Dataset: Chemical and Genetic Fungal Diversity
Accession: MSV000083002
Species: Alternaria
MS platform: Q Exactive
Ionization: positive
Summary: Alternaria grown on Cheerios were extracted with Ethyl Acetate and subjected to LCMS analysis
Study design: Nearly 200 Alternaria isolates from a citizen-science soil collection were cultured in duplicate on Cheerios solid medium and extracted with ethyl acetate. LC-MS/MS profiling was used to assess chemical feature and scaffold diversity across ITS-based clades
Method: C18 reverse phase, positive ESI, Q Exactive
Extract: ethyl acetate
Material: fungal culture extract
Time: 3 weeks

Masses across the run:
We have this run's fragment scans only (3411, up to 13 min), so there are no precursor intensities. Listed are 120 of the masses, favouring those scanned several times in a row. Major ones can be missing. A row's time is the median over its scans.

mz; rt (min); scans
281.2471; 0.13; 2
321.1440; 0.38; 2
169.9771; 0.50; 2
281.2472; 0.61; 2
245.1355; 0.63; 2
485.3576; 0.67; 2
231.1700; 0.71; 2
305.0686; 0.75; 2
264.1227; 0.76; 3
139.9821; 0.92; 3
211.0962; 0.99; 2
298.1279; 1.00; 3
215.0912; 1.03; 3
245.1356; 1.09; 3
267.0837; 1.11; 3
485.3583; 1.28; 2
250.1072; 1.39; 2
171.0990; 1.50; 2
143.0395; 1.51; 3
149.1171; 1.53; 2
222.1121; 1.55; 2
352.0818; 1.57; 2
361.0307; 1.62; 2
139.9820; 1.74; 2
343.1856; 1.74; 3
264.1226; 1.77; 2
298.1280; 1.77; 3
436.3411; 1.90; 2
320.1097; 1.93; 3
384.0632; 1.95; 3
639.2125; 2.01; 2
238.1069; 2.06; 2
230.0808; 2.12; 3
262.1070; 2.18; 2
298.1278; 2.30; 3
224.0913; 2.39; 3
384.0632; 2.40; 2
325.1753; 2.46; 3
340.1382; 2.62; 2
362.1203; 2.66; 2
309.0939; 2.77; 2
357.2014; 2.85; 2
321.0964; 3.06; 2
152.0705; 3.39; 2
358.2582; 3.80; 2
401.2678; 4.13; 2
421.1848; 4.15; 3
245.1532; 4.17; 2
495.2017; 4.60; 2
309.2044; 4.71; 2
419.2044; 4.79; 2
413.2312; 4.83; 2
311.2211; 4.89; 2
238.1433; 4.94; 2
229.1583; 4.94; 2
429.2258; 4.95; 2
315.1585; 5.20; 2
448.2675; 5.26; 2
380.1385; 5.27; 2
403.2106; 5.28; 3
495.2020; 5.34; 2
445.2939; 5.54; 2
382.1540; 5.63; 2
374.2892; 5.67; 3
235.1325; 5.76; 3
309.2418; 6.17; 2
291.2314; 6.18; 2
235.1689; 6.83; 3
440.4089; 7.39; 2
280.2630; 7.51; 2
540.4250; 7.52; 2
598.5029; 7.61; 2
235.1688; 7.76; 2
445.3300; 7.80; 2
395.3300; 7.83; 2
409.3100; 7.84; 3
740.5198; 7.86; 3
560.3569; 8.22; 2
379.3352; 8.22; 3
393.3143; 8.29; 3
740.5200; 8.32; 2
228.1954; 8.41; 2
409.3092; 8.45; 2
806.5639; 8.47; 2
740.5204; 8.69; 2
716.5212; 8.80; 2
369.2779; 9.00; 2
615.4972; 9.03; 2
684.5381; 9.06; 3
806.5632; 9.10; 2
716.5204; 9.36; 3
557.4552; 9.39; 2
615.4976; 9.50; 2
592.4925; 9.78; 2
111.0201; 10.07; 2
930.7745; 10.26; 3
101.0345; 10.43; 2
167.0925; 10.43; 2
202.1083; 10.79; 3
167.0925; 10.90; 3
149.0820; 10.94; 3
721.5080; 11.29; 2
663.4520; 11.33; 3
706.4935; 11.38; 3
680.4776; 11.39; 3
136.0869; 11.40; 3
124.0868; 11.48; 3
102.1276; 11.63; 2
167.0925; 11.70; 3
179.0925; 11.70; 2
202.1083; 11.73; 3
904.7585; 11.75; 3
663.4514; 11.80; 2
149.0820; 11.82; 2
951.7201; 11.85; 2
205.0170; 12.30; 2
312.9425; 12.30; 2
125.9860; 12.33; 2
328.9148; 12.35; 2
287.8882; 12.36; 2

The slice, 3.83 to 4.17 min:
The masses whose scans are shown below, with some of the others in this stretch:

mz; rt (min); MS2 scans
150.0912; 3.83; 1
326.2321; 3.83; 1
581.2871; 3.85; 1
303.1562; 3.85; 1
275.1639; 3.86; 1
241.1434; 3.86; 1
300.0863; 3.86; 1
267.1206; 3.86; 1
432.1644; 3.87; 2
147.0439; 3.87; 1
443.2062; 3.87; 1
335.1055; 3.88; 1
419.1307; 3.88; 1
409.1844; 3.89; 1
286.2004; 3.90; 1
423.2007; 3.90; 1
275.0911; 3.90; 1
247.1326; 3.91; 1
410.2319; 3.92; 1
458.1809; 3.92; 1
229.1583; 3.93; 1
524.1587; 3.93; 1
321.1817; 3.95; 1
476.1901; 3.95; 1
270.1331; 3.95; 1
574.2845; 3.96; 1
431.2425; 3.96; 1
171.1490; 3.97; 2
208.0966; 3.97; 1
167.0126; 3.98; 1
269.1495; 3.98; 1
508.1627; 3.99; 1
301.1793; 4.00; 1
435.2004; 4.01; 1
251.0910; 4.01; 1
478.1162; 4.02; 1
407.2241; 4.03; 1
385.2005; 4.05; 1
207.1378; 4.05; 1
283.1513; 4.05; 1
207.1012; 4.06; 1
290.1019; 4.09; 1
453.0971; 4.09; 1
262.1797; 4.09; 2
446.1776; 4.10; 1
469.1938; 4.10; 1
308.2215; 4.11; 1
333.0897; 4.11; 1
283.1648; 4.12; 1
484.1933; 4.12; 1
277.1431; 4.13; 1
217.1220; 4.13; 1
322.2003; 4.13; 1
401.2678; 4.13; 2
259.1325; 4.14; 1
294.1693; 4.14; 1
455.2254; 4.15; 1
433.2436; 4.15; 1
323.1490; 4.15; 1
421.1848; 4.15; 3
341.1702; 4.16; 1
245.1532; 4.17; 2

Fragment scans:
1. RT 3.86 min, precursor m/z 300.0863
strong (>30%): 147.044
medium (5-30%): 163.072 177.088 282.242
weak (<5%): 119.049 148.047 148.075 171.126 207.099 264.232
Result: The ion is C16H14NO5+. (p = 1.00). Class: Cinnamic acids and derivatives.
Fragment ions: 119.049 C8H7O+; 147.044 C9H7O2+; 148.075 C9H10NO+

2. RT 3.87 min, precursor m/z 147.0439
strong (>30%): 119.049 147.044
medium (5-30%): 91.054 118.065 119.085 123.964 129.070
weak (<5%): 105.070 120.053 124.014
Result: The ion is C9H7O2+. (p = 1.00).
Fragment ions: 91.054 C7H7+ loss of C2O2; 119.049 C8H7O+ loss of CO; 147.044 precursor

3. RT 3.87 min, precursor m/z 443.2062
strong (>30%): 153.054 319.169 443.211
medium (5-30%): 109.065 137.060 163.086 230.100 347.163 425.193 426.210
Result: Low-mass fragments fit 153.054 C8H9O3+, 137.060 C8H9O2+, 109.065 C7H9O+. No formula scored well. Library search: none.

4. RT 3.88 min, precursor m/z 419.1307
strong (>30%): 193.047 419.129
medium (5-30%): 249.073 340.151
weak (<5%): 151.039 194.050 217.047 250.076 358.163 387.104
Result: Ion C19H24NaO9+, likely [M+Na]+ of C19H24O9; structure open. (p = 0.96).
Fragment ions: 193.047 C8H10NaO4+; 217.047 C10H10NaO4+; 249.073 C11H14NaO5+; 419.129 precursor

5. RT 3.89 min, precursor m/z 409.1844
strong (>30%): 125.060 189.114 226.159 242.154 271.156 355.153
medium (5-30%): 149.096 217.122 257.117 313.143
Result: Ion C21H29O8+, likely [M+H]+ of C21H28O8; structure open. (p = 0.92).
Fragment ions: 125.060 C7H9O2+; 149.096 C10H13O+; 217.122 C14H17O2+; 257.117 C16H17O3+; 313.143 C19H21O4+; 355.153 C21H23O5+ loss of 3 H2O

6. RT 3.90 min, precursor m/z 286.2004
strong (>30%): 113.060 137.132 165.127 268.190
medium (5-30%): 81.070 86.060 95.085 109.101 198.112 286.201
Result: The ion is C15H28NO4+. (p = 1.00).
Fragment ions: 81.070 C6H9+; 86.060 C4H8NO+; 95.085 C7H11+; 109.101 C8H13+; 113.060 C6H9O2+; 137.132 C10H17+; 165.127 C11H17O+; 198.112 C10H16NO3+ loss of C5H12O; 268.190 C15H26NO3+ loss of H2O; 286.201 precursor

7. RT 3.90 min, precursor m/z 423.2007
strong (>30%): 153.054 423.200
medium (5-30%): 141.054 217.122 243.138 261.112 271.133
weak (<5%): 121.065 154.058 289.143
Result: Ion C22H31O8+, likely [M+H]+ of C22H30O8; structure open. (p = 0.98).
Fragment ions: 121.065 C8H9O+; 141.054 C7H9O3+; 153.054 C8H9O3+; 217.122 C14H17O2+; 243.138 C16H19O2+; 261.112 C15H17O4+; 271.133 C17H19O3+; 289.143 C17H21O4+; 423.200 precursor

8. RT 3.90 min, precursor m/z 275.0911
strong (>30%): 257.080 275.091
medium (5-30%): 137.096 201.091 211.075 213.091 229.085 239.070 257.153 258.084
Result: The ion is C15H15O5+. (p = 1.00).
Fragment ions: 201.091 C13H13O2+ loss of C2H2O3; 211.075 C14H11O2+ loss of CH2O2 + H2O; 213.091 C14H13O2+ loss of CH2O3; 229.085 C14H13O3+ loss of CH2O2; 239.070 C15H11O3+ loss of 2 H2O; 257.080 C15H13O4+ loss of H2O; 275.091 precursor

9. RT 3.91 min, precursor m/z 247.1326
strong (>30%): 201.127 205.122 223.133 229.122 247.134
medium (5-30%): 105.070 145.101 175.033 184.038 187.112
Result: The ion is C15H19O3+. (p = 0.99).
Fragment ions: 105.070 C8H9+; 145.101 C11H13+; 187.112 C13H15O+ loss of C2H4O2; 201.127 C14H17O+ loss of CH2O2; 205.122 C13H17O2+ loss of C2H2O; 229.122 C15H17O2+ loss of H2O; 247.134 precursor

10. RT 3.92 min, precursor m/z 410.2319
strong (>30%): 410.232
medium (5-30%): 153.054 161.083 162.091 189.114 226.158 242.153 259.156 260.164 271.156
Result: Ion formula probably C25H32NO4+. (p = 0.89).
Fragment ions: 153.054 C8H9O3+; 161.083 C10H11NO+•; 162.091 C10H12NO+; 189.114 C12H15NO+•; 226.158 C16H20N+; 242.153 C16H20NO+; 259.156 C16H21NO2+•; 260.164 C16H22NO2+; 271.156 C17H21NO2+•; 410.232 precursor

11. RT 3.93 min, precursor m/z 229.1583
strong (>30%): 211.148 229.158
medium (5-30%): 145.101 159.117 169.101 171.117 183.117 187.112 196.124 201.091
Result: The ion is C16H21O+. (p = 1.00).
Fragment ions: 145.101 C11H13+ loss of C5H8O; 159.117 C12H15+ loss of C4H6O; 169.101 C13H13+ loss of C3H8O; 171.117 C13H15+ loss of C3H6O; 183.117 C14H15+ loss of C2H6O; 187.112 C13H15O+ loss of C3H6; 196.124 C15H16+•; 211.148 C16H19+ loss of H2O; 229.158 precursor

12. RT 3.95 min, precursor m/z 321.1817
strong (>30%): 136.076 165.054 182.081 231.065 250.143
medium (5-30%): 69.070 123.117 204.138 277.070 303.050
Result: Ion C17H25N2O4+, likely [M+H]+ of C17H24N2O4; structure open. (p = 0.76).
Structure candidates for C17H24N2O4 [M+H]+, most likely first: CC(C)=CCOc1ccc(CC(NC(=O)C(C)N)C(=O)O)cc1 (in silico) 15%; something else 85%
Fragment ions: 69.070 C5H9+; 123.117 C9H15+; 136.076 C8H10NO+; 165.054 C9H9O3+; 182.081 C9H12NO3+; 204.138 C13H18NO+; 250.143 C14H20NO3+ loss of C3H5NO

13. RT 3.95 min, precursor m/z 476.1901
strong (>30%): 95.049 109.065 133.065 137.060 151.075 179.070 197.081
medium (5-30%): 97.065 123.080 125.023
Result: Ion formula probably C24H30NO9+. (p = 0.75).
Fragment ions: 95.049 C6H7O+; 97.065 C6H9O+; 109.065 C7H9O+; 123.080 C8H11O+; 125.023 C6H5O3+; 133.065 C9H9O+; 137.060 C8H9O2+; 151.075 C9H11O2+; 179.070 C10H11O3+; 197.081 C10H13O4+

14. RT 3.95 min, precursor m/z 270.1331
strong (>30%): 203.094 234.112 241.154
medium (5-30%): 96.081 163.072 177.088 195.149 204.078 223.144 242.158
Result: Ion C13H20NO5+, likely [M+H]+ of C13H19NO5; structure open. A better scan would help confirm this. (p = 0.83).
Fragment ions: 96.081 C6H10N+; 203.094 C12H13NO2+•; 204.078 C12H12O3+•; 234.112 C13H16NO3+ loss of 2 H2O

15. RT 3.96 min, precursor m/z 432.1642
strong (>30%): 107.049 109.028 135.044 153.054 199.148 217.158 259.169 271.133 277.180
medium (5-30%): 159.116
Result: Ion formula probably C22H26NO8+. (p = 0.80).
Fragment ions: 107.049 C7H7O+; 109.028 C6H5O2+; 135.044 C8H7O2+; 153.054 C8H9O3+; 159.116 C12H15+; 199.148 C15H19+; 217.158 C15H21O+; 259.169 C17H23O2+; 271.133 C17H19O3+

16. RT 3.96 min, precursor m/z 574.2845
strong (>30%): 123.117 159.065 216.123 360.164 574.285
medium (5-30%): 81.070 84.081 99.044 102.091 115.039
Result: Ion formula probably C27H44NO12+. (p = 0.78).
Fragment ions: 81.070 C6H9+; 84.081 C5H10N+; 99.044 C5H7O2+; 102.091 C5H12NO+; 115.039 C5H7O3+; 123.117 C9H15+; 159.065 C7H11O4+; 216.123 C10H18NO4+; 360.164 C16H26NO8+; 574.285 precursor

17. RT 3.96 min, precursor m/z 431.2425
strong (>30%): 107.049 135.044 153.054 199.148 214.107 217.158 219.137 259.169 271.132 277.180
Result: Ion C25H35O6+, likely [M+H]+ of C25H34O6; structure open. (p = 0.77).
Fragment ions: 107.049 C7H7O+; 135.044 C8H7O2+; 153.054 C8H9O3+; 199.148 C15H19+; 217.158 C15H21O+; 219.137 C14H19O2+; 259.169 C17H23O2+; 271.132 C17H19O3+; 277.180 C17H25O3+

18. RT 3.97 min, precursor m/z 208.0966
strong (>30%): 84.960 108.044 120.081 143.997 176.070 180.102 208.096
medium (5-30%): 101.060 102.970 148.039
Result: The ion is C11H14NO3+. A better scan would help confirm this. (p = 0.97).
Structure candidates for C11H15NO4 [M+H-H2O]+, most likely first: 5-[2-formyl-5-(hydroxymethyl)pyrrol-1-yl]pentanoic acid, O=Cc1ccc(CO)n1CCCCC(=O)O (in silico) 12%; something else 88%
Fragment ions: 101.060 C5H9O2+; 108.044 C6H6NO+; 120.081 C8H10N+ loss of C3H4O3; 148.039 C8H6NO2+ loss of C3H8O; 176.070 C10H10NO2+ loss of CH4O; 180.102 C10H14NO2+ loss of CO; 208.096 precursor

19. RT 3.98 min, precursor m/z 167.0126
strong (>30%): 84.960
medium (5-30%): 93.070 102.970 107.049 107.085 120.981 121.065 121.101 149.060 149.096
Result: Likely calcium adduct ion: CaC5H7N2O2+. (p = 0.54)

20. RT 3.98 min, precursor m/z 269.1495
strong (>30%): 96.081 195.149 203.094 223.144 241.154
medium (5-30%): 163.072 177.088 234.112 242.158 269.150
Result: Ion C13H21N2O4+, likely [M+H]+ of C13H20N2O4; structure open. (p = 0.94).
Structure candidates for C13H20N2O4 [M+H]+, most likely first: Gramipiperazine B, CCC(C)C1NC(=O)C2CCCC(C(=O)O)N2C1=O 25%; CC(C)CC1NC(=O)C2CCCC(C(=O)O)N2C1=O (in silico) 3%; something else 72%
Fragment ions: 96.081 C6H10N+; 195.149 C11H19N2O+ loss of C2H2O3; 203.094 C12H13NO2+•; 223.144 C12H19N2O2+ loss of CH2O2; 234.112 C13H16NO3+ loss of H2O + NH3; 241.154 C12H21N2O3+ loss of CO; 269.150 precursor

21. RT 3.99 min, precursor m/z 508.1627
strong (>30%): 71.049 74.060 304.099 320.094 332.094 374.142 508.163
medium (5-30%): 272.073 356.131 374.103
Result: Formula candidates: C24H30NO9S+ 0.85. Assuming C24H30NO9S+: peaks explained: 374.142 C20H24NO4S+, 356.131 C20H22NO3S+, 332.094 C17H18NO4S+, 320.094 C16H18NO4S+, 304.099 C16H18NO3S+, 272.073 C15H14NO2S+, 74.060 C3H8NO+, 71.049 C4H7O+. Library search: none.

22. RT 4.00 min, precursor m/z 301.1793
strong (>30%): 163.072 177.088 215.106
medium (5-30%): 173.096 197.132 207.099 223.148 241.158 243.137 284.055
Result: The ion is C19H25O3+. (p = 0.99).
Fragment ions: 173.096 C12H13O+; 197.132 C15H17+; 215.106 C14H15O2+ loss of C5H10O; 223.148 C17H19+ loss of C2H6O3; 241.158 C17H21O+ loss of C2H4O2; 243.137 C16H19O2+ loss of C3H6O

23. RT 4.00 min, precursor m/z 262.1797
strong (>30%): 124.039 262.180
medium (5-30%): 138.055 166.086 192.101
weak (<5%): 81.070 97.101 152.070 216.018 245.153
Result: Ion C16H24NO2+, likely [M+H]+ of C16H23NO2; structure open. (p = 0.90).
Structure candidates for C16H23NO2 [M+H]+, most likely first: C=CC1(C)CC(C)CC(C)C1c1c(O)cc[nH]c1=O 16%; deoxy-PF1140, CC1CC(C)C2c3c(ccnc3O)OC(C)C2(C)C1 16%; Hypocrellutin B, CC1CC(C)C2c3c(cc[nH]c3=O)OC(C)(C1)C2C 5%; CC=C(C)CC(C)CC(C)=Cc1c(O)cc[nH]c1=O 5%; something else 58%
Fragment ions: 81.070 C6H9+; 97.101 C7H13+; 124.039 C6H6NO2+; 138.055 C7H8NO2+; 152.070 C8H10NO2+; 166.086 C9H12NO2+ loss of C7H12; 192.101 C11H14NO2+ loss of C5H10; 245.153 C16H21O2+ loss of NH3; 262.180 precursor

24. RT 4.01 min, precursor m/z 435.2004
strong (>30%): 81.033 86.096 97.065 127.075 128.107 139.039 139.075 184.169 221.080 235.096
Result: Low-mass fragments fit 139.039 C7H7O3+, 128.107 C7H14NO+, 127.075 C7H11O2+, 97.065 C6H9O+, 86.096 C5H12N+, 81.033 C5H5O+. No formula scored well. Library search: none.

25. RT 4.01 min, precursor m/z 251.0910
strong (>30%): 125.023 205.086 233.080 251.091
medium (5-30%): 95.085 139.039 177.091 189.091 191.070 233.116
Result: Ion C13H15O5+, likely [M+H]+ of C13H14O5; structure open. (p = 0.91).
Fragment ions: 95.085 C7H11+; 125.023 C6H5O3+; 139.039 C7H7O3+; 177.091 C11H13O2+ loss of C2H2O3; 189.091 C12H13O2+ loss of CH2O3; 191.070 C11H11O3+ loss of C2H4O2; 205.086 C12H13O3+ loss of CH2O2; 233.080 C13H13O4+ loss of H2O; 251.091 precursor

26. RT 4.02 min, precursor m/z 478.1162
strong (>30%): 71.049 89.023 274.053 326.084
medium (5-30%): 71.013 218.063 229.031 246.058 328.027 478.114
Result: Low-mass fragments fit 89.023 C3H5O3+, 71.049 C4H7O+, 71.013 C3H3O2+. Formula candidates: C22H24NO9S+ 0.38. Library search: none.

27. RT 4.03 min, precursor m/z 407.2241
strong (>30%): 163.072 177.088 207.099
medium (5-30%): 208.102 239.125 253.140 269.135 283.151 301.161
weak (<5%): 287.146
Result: Ion C15H31N6O7+, likely [M+H]+ of C15H30N6O7; structure open. (p = 0.75).
Structure candidates for C15H30N6O7 [M+H]+, most likely first: COCOCN(COC)c1nc(N(CO)COC)nc(N(COC)COC)n1 49%; something else 51%
Fragment ions: 163.072 C6H7N6+; 177.088 C7H9N6+; 207.099 C8H11N6O+; 301.161 C11H21N6O4+

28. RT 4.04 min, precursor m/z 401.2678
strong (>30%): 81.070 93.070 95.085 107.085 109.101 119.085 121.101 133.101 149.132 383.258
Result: The ion is C25H37O4+. (p = 1.00).
Fragment ions: 81.070 C6H9+; 93.070 C7H9+; 95.085 C7H11+; 107.085 C8H11+; 109.101 C8H13+; 119.085 C9H11+; 133.101 C10H13+; 149.132 C11H17+; 383.258 C25H35O3+ loss of H2O

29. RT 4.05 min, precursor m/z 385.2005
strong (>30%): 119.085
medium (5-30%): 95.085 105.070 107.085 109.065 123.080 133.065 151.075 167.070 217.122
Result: Ion formula probably C23H29O5+. (p = 0.78).
Fragment ions: 95.085 C7H11+; 105.070 C8H9+; 107.085 C8H11+; 109.065 C7H9O+; 119.085 C9H11+; 123.080 C8H11O+; 133.065 C9H9O+; 151.075 C9H11O2+; 167.070 C9H11O3+; 217.122 C14H17O2+

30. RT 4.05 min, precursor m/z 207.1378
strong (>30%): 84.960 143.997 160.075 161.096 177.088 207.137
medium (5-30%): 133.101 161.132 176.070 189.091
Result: Mass differences fit CH2O2 to 161.132, C2H6O to 161.096. Low-mass fragments fit 161.132 C12H17+, 133.101 C10H13+. No formula scored well. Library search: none.

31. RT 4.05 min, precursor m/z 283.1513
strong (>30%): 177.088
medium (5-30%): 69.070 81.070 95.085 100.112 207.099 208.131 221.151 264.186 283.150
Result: The ion is C13H24NaO5+. This ion alone may not settle the call. (p = 0.96).
Fragment ions: 69.070 C5H9+; 81.070 C6H9+; 95.085 C7H11+; 177.088 C9H14NaO2+; 207.099 C10H16NaO3+ loss of C3H8O2; 221.151 C12H22NaO2+ loss of CH2O3; 283.150 precursor

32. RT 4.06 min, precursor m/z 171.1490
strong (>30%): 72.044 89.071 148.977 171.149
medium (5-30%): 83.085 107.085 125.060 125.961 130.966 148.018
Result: [M+H]+ of C9H18N2O; best candidate, uncertain: 3-Cyclohexyl-1,1-dimethylurea, CN(C)C(=O)NC1CCCCC1. (p = 0.56).
Structure candidates for C9H18N2O [M+H]+, most likely first: 3-Cyclohexyl-1,1-dimethylurea, CN(C)C(=O)NC1CCCCC1 56%; something else 44%
Fragment ions: 72.044 C3H6NO+ loss of C6H13N; 83.085 C6H11+ loss of C3H8N2O; 89.071 C3H9N2O+ loss of C6H10; 107.085 C8H11+; 171.149 precursor

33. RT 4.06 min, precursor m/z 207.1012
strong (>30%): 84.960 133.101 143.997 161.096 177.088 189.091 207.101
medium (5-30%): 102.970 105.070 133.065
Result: Mass differences fit H2O to 189.091, CH2O2 to 161.096, C2H2O3 to 133.101. Low-mass fragments fit 133.101 C10H13+, 105.070 C8H9+. No formula scored well. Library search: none.

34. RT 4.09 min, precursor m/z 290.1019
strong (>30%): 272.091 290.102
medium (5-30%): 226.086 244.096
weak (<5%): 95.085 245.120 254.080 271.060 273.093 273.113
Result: The ion is C15H16NO5+. (p = 1.00).
Fragment ions: 226.086 C14H12NO2+ loss of CH2O2 + H2O; 244.096 C14H14NO3+ loss of CH2O2; 272.091 C15H14NO4+ loss of H2O; 290.102 precursor

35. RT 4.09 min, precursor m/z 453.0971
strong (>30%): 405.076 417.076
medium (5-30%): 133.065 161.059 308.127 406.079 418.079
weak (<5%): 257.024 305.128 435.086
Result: Ion formula probably C21H23Cl2N2O5+. (p = 0.51).
Fragment ions: 133.065 C9H9O+; 161.059 C10H9O2+; 308.127 C19H18NO3+; 405.076 C20H19Cl2N2O3+ loss of CH4O2; 417.076 C21H19Cl2N2O3+ loss of 2 H2O

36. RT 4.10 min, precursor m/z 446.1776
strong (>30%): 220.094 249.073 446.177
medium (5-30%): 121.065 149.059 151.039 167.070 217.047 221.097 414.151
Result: Low-mass fragments fit 121.065 C8H9O+. Formula candidates: C21H29NNaO8+ 0.20. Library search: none.

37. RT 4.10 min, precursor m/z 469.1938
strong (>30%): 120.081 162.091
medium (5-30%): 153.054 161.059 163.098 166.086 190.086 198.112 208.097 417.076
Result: Low-mass fragments fit 153.054 C8H9O3+, 120.081 C8H10N+. No formula scored well. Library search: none.

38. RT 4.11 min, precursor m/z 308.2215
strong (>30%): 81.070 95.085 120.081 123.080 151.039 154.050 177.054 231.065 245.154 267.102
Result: The ion is C18H30NO3+. (p = 0.95).
Fragment ions: 81.070 C6H9+; 95.085 C7H11+; 123.080 C8H11O+; 151.039 C8H7O3+; 154.050 C7H8NO3+; 245.154 C16H21O2+

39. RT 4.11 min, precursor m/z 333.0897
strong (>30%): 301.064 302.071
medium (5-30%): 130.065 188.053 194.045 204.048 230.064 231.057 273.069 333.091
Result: Ion C16H17N2O4S+, likely [M+H]+ of C16H16N2O4S; structure open. (p = 0.92).
Fragment ions: 130.065 C9H8N+; 188.053 C11H10NS+; 194.045 C9H8NO4+; 204.048 C11H10NOS+; 230.064 C13H12NOS+; 273.069 C14H13N2O2S+ loss of C2H4O2; 301.064 C15H13N2O3S+ loss of CH4O; 302.071 C15H14N2O3S+•; 333.091 precursor

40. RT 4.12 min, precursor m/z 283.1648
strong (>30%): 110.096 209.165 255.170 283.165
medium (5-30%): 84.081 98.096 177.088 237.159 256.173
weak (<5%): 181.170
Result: The ion is C14H23N2O4+. (p = 0.94). Class: Carboxylic acids and derivatives.
Fragment ions: 84.081 C5H10N+; 98.096 C6H12N+; 110.096 C7H12N+; 181.170 C11H21N2+; 209.165 C12H21N2O+ loss of C2H2O3; 237.159 C13H21N2O2+ loss of CH2O2; 255.170 C13H23N2O3+ loss of CO; 283.165 precursor

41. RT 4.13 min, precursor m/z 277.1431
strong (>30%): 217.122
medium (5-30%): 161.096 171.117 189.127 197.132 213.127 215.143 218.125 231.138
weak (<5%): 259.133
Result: The ion is C16H21O4+. (p = 1.00).
Fragment ions: 161.096 C11H13O+; 171.117 C13H15+; 189.127 C13H17O+ loss of C3H4O3; 197.132 C15H17+ loss of CH4O4; 213.127 C15H17O+ loss of CH2O2 + H2O; 215.143 C15H19O+ loss of CH2O3; 217.122 C14H17O2+ loss of C2H4O2; 231.138 C15H19O2+ loss of CH2O2; 259.133 C16H19O3+ loss of H2O

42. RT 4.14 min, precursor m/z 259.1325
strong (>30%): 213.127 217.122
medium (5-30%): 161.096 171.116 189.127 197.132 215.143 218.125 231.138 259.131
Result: The ion is C16H19O3+. (p = 0.99).
Fragment ions: 161.096 C11H13O+ loss of C5H6O2; 171.116 C13H15+ loss of C3H4O3; 189.127 C13H17O+ loss of C3H2O2; 197.132 C15H17+ loss of CH2O3; 213.127 C15H17O+ loss of CH2O2; 215.143 C15H19O+ loss of CO2; 217.122 C14H17O2+ loss of C2H2O; 231.138 C15H19O2+ loss of CO; 259.131 precursor

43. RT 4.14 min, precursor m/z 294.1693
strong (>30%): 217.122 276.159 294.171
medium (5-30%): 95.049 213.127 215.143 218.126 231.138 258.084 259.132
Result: The ion is C16H24NO4+. (p = 0.99).
Fragment ions: 95.049 C6H7O+; 213.127 C15H17O+; 215.143 C15H19O+ loss of CH5NO3; 217.122 C14H17O2+ loss of C2H7NO2; 231.138 C15H19O2+ loss of CH5NO2; 259.132 C16H19O3+ loss of H2O + NH3; 276.159 C16H22NO3+ loss of H2O; 294.171 precursor

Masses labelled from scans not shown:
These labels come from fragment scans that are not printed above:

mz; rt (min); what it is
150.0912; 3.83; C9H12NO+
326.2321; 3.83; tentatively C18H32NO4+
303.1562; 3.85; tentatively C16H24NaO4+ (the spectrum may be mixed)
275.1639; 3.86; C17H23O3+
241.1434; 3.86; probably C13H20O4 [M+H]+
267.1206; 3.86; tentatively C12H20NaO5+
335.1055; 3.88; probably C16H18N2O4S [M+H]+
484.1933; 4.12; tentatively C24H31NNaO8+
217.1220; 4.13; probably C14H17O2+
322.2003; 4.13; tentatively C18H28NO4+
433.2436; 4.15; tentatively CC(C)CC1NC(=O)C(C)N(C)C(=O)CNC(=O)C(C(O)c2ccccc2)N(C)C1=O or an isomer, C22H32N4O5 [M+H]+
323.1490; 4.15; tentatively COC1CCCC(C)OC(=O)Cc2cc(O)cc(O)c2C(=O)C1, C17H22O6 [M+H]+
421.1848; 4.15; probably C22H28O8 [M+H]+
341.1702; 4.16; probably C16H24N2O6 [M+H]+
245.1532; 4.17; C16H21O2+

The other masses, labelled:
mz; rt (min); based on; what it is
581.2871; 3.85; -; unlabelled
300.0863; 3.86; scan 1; C16H14NO5+
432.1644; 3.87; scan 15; tentatively C22H26NO8+
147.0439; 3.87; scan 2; C9H7O2+
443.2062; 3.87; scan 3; unlabelled
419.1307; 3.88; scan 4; probably C19H24O9 [M+Na]+
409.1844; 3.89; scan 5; probably C21H28O8 [M+H]+
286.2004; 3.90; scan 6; C15H28NO4+
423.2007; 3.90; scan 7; probably C22H30O8 [M+H]+
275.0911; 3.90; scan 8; C15H15O5+
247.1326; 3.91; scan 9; C15H19O3+
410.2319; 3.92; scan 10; tentatively C25H32NO4+
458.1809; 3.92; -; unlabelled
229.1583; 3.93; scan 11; C16H21O+
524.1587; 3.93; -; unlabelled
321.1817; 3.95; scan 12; probably C17H24N2O4 [M+H]+
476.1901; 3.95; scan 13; tentatively C24H30NO9+
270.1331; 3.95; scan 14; probably C13H19NO5 [M+H]+
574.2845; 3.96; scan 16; tentatively C27H44NO12+
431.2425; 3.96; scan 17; probably C25H34O6 [M+H]+
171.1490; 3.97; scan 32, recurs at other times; tentatively 3-Cyclohexyl-1,1-dimethylurea, C9H18N2O [M+H]+ (perhaps background, or a peak's tail)
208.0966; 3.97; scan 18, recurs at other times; probably C11H14NO3+ (perhaps background, or a peak's tail)
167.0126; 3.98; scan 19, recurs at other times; probably a calcium adduct ion (perhaps background, or a peak's tail)
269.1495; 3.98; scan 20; probably C13H20N2O4 [M+H]+
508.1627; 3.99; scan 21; unlabelled
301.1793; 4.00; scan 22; C19H25O3+
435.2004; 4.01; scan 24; unlabelled
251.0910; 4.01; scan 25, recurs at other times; probably C13H14O5 [M+H]+ (perhaps background, or a peak's tail)
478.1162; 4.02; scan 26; unlabelled
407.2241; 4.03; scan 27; probably C15H30N6O7 [M+H]+
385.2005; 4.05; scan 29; tentatively C23H29O5+
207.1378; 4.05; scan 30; unlabelled
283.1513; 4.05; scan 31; probably C13H24NaO5+
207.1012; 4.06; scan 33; unlabelled
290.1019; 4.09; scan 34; C15H16NO5+
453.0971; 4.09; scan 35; tentatively C21H23Cl2N2O5+
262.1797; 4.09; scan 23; probably C16H23NO2 [M+H]+
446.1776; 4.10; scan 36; unlabelled
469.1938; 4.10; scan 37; unlabelled
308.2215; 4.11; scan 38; C18H30NO3+
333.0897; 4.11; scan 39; probably C16H16N2O4S [M+H]+
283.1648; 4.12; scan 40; C14H23N2O4+
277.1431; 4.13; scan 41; C16H21O4+
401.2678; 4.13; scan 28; C25H37O4+
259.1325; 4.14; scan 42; C16H19O3+
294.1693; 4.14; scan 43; C16H24NO4+
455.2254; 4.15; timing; probably [M+Na]+ of the molecule that gives 433.2436 (C22H32N4O5)

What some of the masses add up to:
- At 4.15 min, 2 masses probably come from one molecule, tentatively CC(C)CC1NC(=O)C(C)N(C)C(=O)CNC(=O)C(C(O)c2ccccc2)N(C)C1=O or an isomer (C22H32N4O5): 433.2436 [M+H]+ and 455.2254 [M+Na]+.